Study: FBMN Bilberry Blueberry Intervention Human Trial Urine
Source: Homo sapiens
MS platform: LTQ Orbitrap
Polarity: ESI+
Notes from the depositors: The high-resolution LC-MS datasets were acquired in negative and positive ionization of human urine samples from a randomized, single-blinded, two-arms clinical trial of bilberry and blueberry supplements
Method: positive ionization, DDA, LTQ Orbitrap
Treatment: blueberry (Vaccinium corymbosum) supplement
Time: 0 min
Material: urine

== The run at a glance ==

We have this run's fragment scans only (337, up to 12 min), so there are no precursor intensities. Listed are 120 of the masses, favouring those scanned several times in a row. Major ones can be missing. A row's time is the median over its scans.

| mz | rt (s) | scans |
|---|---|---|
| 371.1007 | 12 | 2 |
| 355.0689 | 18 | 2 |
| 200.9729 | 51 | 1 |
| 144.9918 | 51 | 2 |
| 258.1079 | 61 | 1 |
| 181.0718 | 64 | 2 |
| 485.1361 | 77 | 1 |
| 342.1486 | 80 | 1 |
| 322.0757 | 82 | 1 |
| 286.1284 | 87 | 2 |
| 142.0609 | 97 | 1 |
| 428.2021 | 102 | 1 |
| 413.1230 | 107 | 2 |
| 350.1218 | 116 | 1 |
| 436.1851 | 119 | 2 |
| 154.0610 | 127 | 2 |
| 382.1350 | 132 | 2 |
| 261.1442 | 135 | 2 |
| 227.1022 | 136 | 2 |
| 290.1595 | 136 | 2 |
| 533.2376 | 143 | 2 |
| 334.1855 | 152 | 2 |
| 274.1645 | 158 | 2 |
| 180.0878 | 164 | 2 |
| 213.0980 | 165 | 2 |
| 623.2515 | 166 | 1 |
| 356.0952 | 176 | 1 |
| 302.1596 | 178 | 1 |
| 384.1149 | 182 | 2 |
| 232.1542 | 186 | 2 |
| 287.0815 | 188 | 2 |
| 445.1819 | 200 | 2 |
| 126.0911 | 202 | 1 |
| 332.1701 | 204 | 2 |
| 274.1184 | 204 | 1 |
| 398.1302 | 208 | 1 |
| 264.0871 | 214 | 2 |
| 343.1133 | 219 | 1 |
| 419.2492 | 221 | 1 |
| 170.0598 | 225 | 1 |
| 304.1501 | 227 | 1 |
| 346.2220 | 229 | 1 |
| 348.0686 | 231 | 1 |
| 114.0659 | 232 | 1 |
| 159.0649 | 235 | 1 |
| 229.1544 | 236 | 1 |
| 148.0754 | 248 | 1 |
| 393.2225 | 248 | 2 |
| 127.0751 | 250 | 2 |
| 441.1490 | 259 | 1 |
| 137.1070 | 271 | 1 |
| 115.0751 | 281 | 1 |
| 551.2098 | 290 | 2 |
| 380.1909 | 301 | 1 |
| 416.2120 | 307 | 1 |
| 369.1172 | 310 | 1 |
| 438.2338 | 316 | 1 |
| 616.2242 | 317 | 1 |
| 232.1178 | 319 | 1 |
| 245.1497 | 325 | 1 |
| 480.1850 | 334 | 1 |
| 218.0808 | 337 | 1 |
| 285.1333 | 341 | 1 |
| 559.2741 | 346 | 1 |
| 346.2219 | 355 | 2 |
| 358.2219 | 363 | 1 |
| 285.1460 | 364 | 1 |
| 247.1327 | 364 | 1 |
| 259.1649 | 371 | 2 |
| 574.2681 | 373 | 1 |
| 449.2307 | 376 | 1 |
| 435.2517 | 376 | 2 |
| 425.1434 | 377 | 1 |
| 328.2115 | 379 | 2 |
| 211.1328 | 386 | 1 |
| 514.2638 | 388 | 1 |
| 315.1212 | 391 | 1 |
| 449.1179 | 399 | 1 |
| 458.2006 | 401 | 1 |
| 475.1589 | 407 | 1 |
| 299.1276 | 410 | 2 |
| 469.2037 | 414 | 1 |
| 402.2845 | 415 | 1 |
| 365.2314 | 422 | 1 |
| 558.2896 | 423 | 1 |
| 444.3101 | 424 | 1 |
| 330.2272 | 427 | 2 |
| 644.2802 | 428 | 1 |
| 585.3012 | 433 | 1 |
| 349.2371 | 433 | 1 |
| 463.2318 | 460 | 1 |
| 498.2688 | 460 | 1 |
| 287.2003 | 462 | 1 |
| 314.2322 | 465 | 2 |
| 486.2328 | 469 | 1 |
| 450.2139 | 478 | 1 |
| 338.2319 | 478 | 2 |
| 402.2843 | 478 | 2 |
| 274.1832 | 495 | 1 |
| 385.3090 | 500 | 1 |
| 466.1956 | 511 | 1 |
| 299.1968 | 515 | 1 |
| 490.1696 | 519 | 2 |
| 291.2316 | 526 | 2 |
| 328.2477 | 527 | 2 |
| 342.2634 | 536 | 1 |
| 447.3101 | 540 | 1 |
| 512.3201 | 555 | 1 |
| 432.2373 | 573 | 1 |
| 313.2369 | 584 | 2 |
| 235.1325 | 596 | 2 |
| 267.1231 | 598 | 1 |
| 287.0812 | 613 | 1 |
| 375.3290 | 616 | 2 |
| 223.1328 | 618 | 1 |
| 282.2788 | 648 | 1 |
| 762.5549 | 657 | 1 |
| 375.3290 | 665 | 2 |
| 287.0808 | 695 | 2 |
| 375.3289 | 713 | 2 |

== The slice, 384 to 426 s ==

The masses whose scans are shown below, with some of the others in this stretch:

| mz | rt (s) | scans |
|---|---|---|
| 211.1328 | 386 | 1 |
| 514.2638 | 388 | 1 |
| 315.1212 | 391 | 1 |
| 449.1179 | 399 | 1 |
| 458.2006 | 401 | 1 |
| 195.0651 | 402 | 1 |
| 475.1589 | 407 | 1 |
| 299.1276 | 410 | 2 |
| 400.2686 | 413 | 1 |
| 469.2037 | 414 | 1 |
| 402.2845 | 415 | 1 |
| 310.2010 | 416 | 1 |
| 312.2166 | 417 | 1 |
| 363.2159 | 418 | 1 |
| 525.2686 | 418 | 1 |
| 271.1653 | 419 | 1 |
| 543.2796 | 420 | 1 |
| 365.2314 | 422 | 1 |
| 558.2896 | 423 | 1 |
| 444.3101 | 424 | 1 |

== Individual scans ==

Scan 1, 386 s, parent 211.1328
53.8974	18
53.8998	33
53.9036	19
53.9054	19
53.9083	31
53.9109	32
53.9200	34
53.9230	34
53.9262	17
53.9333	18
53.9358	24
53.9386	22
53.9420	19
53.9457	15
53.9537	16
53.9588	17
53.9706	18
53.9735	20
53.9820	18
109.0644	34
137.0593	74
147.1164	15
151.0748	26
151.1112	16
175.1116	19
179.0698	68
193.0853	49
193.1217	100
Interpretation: C12H19O3+; most likely C12H18O3 as [M+H]+. No structure assigned. Much of the strong signal is not assigned to this ion.

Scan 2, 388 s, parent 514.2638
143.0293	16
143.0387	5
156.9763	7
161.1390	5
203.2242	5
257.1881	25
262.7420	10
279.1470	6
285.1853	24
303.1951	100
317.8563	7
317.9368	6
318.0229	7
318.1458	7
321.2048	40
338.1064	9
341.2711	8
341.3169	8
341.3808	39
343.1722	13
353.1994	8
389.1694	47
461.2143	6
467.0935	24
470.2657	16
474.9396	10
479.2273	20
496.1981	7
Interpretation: C25H40NO10+; most likely C25H36O10 as [M+NH4]+. No structure assigned.

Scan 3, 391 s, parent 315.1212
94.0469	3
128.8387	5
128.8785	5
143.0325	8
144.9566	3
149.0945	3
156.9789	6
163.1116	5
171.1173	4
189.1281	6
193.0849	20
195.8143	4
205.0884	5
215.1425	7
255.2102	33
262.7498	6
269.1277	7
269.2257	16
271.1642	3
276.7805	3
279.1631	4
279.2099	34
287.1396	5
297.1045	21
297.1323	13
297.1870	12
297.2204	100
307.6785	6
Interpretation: Ion formula probably C18H19O5+. A better scan would help confirm this. Much of the strong signal is not assigned to this ion.

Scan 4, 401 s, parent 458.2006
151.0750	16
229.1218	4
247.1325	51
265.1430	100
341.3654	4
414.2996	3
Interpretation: C21H32NO10+; most likely C21H28O10 as [M+NH4]+. No structure assigned. (p = 0.98). Class: Organooxygen compounds.
Possible structures for C21H28O10 [M+NH4]+ (probability): 20% gamma-CEHC glucuronide, Cc1c(OC2OC(C(=O)O)C(O)C(O)C2O)cc2c(c1C)OC(C)(CCC(=O)O)CC2; 80% something else
Peaks: 265.1430: C15H21O4+ loss of C6H11NO6; 247.1325: C15H19O3+; 229.1218: C15H17O2+; 151.0750: C9H11O2+

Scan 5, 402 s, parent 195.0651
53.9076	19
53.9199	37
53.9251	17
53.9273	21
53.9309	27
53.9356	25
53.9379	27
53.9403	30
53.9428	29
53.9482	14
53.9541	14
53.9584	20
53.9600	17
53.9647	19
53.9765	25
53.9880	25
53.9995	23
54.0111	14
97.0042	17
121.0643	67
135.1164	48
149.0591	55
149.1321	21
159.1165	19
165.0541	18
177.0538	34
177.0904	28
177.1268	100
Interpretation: Ion formula C10H11O4+; adduct and structure open. Much of the strong signal is not assigned to this ion.

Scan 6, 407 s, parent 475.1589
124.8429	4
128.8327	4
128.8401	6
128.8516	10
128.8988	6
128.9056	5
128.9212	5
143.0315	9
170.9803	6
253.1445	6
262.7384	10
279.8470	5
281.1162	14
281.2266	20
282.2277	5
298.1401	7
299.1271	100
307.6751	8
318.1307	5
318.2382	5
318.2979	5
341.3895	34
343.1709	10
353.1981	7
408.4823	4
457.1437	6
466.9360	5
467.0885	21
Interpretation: Ion formula probably C24H27O10+. (p = 0.81).
Peaks: 299.1271: C18H19O4+ loss of C6H8O6; 281.1162: C18H17O3+ loss of C6H10O7

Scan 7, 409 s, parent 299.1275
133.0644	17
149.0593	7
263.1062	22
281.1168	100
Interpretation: Ion formula C18H19O4+; adduct and structure open. (p = 1.00).
Peaks: 281.1168: C18H17O3+ loss of H2O; 263.1062: C18H15O2+ loss of 2 H2O; 149.0593: C9H9O2+ loss of C9H10O2; 133.0644: C9H9O+ loss of C9H10O3

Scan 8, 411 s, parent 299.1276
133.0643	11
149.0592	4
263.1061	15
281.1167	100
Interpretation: [M+H]+ of C18H18O4; best candidate, uncertain: Enterolactone, O=C1OCC(Cc2cccc(O)c2)C1Cc1cccc(O)c1. (p = 0.60).
Possible structures for C18H18O4 [M+H]+ (probability): 60% Enterolactone, O=C1OCC(Cc2cccc(O)c2)C1Cc1cccc(O)c1; 4% 2-[4-(2-carboxyphenyl)butyl]benzoic acid, O=C(O)c1ccccc1CCCCc1ccccc1C(=O)O; 36% something else
Peaks: 281.1167: C18H17O3+ loss of H2O; 263.1061: C18H15O2+ loss of 2 H2O; 149.0592: C9H9O2+ loss of C9H10O2; 133.0643: C9H9O+ loss of C9H10O3

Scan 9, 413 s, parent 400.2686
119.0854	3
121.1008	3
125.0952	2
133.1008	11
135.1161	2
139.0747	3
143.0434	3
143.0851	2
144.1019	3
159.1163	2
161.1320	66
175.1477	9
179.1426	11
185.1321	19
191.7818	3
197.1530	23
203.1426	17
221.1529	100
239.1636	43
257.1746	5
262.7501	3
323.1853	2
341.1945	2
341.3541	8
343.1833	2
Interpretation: Ion formula C21H38NO6+; adduct and structure open. (p = 1.00). Class: Fatty Acyls.
Peaks: 257.1746: C14H25O4+ loss of C7H13NO2; 239.1636: C14H23O3+ loss of C7H15NO3; 221.1529: C14H21O2+ loss of C7H17NO4; 203.1426: C14H19O+; 197.1530: C12H21O2+; 185.1321: C14H17+; 179.1426: C12H19O+; 175.1477: C13H19+; 161.1320: C12H17+; 133.1008: C10H13+

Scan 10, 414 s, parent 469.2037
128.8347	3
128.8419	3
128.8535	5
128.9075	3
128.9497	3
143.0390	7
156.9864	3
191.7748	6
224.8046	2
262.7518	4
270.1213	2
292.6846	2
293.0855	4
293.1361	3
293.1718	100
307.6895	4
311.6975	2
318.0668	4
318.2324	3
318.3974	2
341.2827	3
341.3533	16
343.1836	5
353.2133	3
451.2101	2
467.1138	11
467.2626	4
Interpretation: Ion formula probably C21H34NaO10+. (p = 0.81).
Peaks: 293.1718: C15H26NaO4+ loss of C6H8O6; 293.0855: C11H17O9+ loss of C10H17NaO

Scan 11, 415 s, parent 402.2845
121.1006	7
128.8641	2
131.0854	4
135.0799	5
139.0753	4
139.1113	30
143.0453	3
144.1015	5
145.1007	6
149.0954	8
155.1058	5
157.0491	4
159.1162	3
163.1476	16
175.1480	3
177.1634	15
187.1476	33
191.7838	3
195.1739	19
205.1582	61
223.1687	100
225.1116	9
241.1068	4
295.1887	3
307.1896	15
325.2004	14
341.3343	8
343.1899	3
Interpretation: Ion formula C21H40NO6+; adduct and structure open. (p = 0.96). Class: Fatty Acyls.
Peaks: 325.2004: C18H29O5+; 307.1896: C18H27O4+; 223.1687: C14H23O2+ loss of C7H17NO4; 205.1582: C14H21O+; 195.1739: C13H23O+; 187.1476: C14H19+; 177.1634: C13H21+; 163.1476: C12H19+; 155.1058: C9H15O2+; 149.0954: C10H13O+; 145.1007: C11H13+; 144.1015: C7H14NO2+; 139.1113: C9H15O+; 135.0799: C9H11O+; 131.0854: C10H11+; 121.1006: C9H13+

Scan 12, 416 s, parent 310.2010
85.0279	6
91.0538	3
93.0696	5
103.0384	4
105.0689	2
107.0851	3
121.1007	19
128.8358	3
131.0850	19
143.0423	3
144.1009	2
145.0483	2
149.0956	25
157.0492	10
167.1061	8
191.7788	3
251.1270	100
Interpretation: Ion formula probably C17H28NO4+. (p = 0.75). Class: Fatty Acyls.
Peaks: 251.1270: C14H19O4+ loss of C3H9N; 167.1061: C10H15O2+ loss of C7H13NO2; 157.0492: C7H9O4+ loss of C10H19N; 149.0956: C10H13O+ loss of C7H15NO3; 131.0850: C10H11+ loss of C7H17NO4; 121.1007: C9H13+ loss of C8H15NO4; 93.0696: C7H9+; 85.0279: C4H5O2+

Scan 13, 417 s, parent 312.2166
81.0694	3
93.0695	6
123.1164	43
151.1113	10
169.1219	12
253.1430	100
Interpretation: Ion formula C17H30NO4+; adduct and structure open. (p = 0.93).
Peaks: 253.1430: C14H21O4+ loss of C3H9N; 169.1219: C10H17O2+ loss of C7H13NO2; 151.1113: C10H15O+ loss of C7H15NO3; 123.1164: C9H15+ loss of C8H15NO4; 93.0695: C7H9+

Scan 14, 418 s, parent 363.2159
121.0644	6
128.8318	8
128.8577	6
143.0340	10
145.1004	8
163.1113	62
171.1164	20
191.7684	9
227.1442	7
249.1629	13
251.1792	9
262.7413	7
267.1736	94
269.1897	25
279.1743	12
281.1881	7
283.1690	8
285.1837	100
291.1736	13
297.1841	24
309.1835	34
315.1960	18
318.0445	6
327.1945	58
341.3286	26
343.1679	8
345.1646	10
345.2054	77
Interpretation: Ion formula C21H31O5+; adduct and structure open. (p = 1.00). Class: Steroids and steroid derivatives.
Peaks: 345.2054: C21H29O4+ loss of H2O; 327.1945: C21H27O3+ loss of 2 H2O; 309.1835: C21H25O2+ loss of 3 H2O; 297.1841: C20H25O2+; 291.1736: C21H23O+; 285.1837: C19H25O2+ loss of C2H6O3; 283.1690: C19H23O2+; 279.1743: C20H23O+; 269.1897: C19H25O+ loss of C2H6O4; 267.1736: C19H23O+; 251.1792: C19H23+; 249.1629: C19H21+; 171.1164: C13H15+ loss of C8H16O5; 163.1113: C11H15O+; 145.1004: C11H13+; 121.0644: C8H9O+

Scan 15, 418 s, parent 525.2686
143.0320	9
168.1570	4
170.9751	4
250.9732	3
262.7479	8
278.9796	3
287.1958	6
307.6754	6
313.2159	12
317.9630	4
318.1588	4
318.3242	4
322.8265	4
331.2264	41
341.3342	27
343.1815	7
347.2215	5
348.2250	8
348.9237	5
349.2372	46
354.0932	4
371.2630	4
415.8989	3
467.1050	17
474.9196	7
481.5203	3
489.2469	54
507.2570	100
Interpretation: Ion formula probably C27H41O10+. A better scan would help confirm this. (p = 0.88).
Possible structures (probability): 11% CC12CC(=O)C3C(CCC4CC(O)CCC43C)C1CCC2C(=O)COC1OC(C(=O)O)C(O)C(O)C1O as [M+H]+; 6% Cortolone-3-glucuronide, CC12CC(OC3OC(C(=O)O)C(O)C(O)C3O)CCC1CCC1C2C(=O)CC2(C)C1CCC2(O)C(O)CO as [M+H-H2O]+; 83% something else
Peaks: 507.2570: C27H39O9+ loss of H2O; 489.2469: C27H37O8+ loss of 2 H2O; 349.2372: C21H33O4+ loss of C6H8O6; 347.2215: C21H31O4+ loss of C6H10O6; 331.2264: C21H31O3+ loss of C6H10O7; 313.2159: C21H29O2+

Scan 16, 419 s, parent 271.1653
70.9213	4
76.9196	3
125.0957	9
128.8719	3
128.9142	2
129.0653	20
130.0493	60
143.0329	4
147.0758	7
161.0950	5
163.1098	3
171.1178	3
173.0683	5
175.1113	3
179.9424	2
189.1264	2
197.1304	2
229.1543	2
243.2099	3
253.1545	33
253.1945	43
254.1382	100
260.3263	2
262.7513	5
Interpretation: Likely the lipid FA 8:1 amide of glutamine (C13H22N2O4, [M+H]+). (p = 0.71).
Peaks: 254.1382: C13H20NO4+ loss of NH3; 253.1545: C13H21N2O3+ loss of H2O; 161.0950: C11H13O+; 147.0758: C5H11N2O3+ loss of C8H12O; 130.0493: C5H8NO3+ loss of C8H15NO; 129.0653: C5H9N2O2+ loss of C8H14O2; 125.0957: C8H13O+ loss of C5H10N2O3

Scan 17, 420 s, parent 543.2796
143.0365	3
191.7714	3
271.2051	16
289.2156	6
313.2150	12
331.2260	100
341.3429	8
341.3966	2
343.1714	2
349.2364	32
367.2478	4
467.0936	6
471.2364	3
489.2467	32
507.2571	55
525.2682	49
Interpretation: Ion formula C27H43O11+; adduct and structure open. (p = 0.99).
Peaks: 525.2682: C27H41O10+ loss of H2O; 507.2571: C27H39O9+ loss of 2 H2O; 489.2467: C27H37O8+ loss of 3 H2O; 349.2364: C21H33O4+ loss of C6H10O7; 331.2260: C21H31O3+; 313.2150: C21H29O2+; 289.2156: C19H29O2+; 271.2051: C19H27O+

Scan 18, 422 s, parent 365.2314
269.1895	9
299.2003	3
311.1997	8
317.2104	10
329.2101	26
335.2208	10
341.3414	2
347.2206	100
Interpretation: Ion formula C21H33O5+; adduct and structure open. (p = 1.00). Class: Steroids and steroid derivatives.
Peaks: 347.2206: C21H31O4+ loss of H2O; 335.2208: C20H31O4+ loss of CH2O; 329.2101: C21H29O3+ loss of 2 H2O; 317.2104: C20H29O3+ loss of CH4O2; 311.1997: C21H27O2+ loss of 3 H2O; 269.1895: C19H25O+

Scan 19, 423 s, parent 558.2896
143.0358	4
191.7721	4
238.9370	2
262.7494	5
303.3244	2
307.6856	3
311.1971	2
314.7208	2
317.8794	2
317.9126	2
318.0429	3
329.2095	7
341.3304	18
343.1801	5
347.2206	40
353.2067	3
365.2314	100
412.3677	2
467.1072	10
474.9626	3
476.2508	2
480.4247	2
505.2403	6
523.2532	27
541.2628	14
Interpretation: C27H44NO11+; most likely C27H40O11 as [M+NH4]+. No structure assigned. (p = 0.91).
Possible structures for C27H40O11 [M+NH4]+ (probability): 5% CC12CCC(O)CC1CCC1C2C(=O)CC2(C)C1CCC2(O)C(=O)COC1OC(C(=O)O)C(O)C(O)C1O; 5% CC12CCC(OC3OC(C(=O)O)C(O)C(O)C3O)CC1CCC1C2C(=O)CC2(C)C1CCC2(O)C(=O)CO; 90% something else
Peaks: 541.2628: C27H41O11+ loss of NH3; 523.2532: C27H39O10+ loss of H2O + NH3; 505.2403: C27H37O9+ loss of 2 H2O + NH3; 365.2314: C21H33O5+ loss of C6H11NO6; 347.2206: C21H31O4+; 329.2095: C21H29O3+

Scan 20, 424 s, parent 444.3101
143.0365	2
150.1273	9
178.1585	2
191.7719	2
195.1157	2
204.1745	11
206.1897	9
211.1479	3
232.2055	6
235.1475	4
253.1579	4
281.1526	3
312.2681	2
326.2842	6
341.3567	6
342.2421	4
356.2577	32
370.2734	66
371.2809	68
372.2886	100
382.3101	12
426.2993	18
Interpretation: Ion formula C27H42NO4+; adduct and structure open. (p = 0.99).
Peaks: 426.2993: C27H40NO3+ loss of H2O; 382.3101: C26H40NO+ loss of CH2O3; 372.2886: C24H38NO2+ loss of C3H4O2; 371.2809: C24H37NO2+•; 370.2734: C24H36NO2+ loss of C3H6O2; 356.2577: C23H34NO2+ loss of C4H8O2; 342.2421: C22H32NO2+ loss of C5H10O2; 326.2842: C23H36N+ loss of C4H6O4; 253.1579: C18H21O+ loss of C9H21NO3; 232.2055: C16H26N+; 206.1897: C14H24N+; 204.1745: C14H22N+; 150.1273: C10H16N+

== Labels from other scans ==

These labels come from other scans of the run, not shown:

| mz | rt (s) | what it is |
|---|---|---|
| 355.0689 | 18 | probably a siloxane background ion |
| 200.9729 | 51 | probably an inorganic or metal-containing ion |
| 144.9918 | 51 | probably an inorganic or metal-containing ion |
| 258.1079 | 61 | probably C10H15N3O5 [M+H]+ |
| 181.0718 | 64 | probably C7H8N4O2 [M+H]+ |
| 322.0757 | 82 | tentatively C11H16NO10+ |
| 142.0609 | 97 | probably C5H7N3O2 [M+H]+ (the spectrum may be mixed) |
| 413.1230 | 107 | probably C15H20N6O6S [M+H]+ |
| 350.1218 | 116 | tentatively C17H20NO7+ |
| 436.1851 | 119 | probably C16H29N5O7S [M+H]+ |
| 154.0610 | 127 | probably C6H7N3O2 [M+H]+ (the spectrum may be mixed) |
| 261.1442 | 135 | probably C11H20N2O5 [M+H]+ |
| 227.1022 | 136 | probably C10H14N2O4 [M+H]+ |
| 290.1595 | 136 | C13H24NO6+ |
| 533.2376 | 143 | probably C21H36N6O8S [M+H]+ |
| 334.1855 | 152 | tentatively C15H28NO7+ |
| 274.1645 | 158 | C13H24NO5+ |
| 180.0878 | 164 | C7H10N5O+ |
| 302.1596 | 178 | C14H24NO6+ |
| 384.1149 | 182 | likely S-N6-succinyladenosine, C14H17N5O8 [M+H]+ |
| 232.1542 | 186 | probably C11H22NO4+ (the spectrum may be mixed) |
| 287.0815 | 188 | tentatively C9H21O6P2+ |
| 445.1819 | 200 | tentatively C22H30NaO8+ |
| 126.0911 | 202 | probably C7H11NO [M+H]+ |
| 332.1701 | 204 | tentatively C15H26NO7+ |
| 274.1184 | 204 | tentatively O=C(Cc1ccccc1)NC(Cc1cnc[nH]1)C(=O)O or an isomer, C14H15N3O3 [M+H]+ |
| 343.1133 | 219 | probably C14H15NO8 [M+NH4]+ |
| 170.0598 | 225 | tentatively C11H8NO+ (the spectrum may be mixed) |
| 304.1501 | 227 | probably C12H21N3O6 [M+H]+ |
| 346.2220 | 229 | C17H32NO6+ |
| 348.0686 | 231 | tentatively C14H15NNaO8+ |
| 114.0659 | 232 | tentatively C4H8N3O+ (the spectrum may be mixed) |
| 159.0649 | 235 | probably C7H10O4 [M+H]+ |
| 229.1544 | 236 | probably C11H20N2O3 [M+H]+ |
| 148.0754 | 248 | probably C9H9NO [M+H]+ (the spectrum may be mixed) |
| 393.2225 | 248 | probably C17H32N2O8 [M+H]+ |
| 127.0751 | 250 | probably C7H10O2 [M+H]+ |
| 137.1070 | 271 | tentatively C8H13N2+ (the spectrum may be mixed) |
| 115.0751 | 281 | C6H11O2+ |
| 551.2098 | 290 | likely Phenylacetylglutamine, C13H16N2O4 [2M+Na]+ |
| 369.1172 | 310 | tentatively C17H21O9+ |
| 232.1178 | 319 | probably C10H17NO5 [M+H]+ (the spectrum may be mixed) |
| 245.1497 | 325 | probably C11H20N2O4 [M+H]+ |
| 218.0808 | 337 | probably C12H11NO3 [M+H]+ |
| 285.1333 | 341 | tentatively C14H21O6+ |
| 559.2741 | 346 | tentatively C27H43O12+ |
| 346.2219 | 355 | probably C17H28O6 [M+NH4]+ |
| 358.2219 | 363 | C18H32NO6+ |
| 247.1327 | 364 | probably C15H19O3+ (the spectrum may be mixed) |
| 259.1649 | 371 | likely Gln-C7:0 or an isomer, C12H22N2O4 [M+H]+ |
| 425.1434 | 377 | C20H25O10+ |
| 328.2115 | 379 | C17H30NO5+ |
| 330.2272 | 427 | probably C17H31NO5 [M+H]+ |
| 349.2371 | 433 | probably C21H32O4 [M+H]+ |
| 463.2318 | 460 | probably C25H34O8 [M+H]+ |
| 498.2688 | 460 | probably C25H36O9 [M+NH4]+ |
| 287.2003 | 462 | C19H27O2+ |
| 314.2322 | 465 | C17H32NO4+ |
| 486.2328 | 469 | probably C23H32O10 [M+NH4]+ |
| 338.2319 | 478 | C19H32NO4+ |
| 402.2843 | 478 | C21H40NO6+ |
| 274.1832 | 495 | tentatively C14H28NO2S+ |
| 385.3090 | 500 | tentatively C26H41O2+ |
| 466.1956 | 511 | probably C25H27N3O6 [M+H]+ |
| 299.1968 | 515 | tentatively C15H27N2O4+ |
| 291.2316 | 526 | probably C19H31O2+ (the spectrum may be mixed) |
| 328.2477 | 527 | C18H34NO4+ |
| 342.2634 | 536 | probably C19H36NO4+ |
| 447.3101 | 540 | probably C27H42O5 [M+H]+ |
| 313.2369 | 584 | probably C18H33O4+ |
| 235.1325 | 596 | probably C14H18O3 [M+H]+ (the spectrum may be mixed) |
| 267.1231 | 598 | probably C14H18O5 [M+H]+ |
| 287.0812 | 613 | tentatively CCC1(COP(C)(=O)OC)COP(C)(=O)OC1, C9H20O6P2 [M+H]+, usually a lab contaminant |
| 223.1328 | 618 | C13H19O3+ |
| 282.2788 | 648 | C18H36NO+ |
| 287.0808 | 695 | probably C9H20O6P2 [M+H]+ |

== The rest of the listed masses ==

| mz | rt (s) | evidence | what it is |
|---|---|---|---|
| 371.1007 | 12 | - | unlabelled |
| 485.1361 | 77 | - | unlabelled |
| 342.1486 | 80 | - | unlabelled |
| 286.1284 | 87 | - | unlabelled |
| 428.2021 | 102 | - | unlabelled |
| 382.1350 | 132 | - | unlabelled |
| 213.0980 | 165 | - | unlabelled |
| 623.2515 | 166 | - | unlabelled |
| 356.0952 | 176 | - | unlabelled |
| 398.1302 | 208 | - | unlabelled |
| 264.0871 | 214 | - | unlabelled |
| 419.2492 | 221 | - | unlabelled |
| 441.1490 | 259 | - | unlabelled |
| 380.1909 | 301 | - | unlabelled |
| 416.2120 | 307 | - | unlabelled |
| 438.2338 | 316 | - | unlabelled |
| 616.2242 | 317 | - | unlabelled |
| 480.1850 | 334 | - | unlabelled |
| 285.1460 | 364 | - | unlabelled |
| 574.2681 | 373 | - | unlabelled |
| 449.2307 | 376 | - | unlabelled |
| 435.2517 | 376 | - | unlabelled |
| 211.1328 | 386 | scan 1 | probably C12H18O3 [M+H]+ (the spectrum may be mixed) |
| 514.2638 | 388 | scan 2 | probably C25H36O10 [M+NH4]+ |
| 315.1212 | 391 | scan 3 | tentatively C18H19O5+ (the spectrum may be mixed) |
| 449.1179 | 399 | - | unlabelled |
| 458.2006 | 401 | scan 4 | probably C21H28O10 [M+NH4]+ |
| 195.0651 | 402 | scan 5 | probably C10H11O4+ (the spectrum may be mixed) |
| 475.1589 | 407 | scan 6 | tentatively C24H27O10+ |
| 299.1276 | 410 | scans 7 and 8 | tentatively Enterolactone, C18H18O4 [M+H]+ |
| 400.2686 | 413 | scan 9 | C21H38NO6+ |
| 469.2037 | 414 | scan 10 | tentatively C21H34NaO10+ |
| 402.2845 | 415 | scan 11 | C21H40NO6+ |
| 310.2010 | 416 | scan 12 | tentatively C17H28NO4+ |
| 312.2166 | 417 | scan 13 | C17H30NO4+ |
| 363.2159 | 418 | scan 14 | C21H31O5+ |
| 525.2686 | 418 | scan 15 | tentatively C27H41O10+ |
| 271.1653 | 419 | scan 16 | likely FA 8:1 amide of glutamine, C13H22N2O4 [M+H]+ |
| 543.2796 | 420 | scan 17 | C27H43O11+ |
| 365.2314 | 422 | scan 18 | C21H33O5+ |
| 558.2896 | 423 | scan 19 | probably C27H40O11 [M+NH4]+ |
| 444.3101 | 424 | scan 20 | C27H42NO4+ |
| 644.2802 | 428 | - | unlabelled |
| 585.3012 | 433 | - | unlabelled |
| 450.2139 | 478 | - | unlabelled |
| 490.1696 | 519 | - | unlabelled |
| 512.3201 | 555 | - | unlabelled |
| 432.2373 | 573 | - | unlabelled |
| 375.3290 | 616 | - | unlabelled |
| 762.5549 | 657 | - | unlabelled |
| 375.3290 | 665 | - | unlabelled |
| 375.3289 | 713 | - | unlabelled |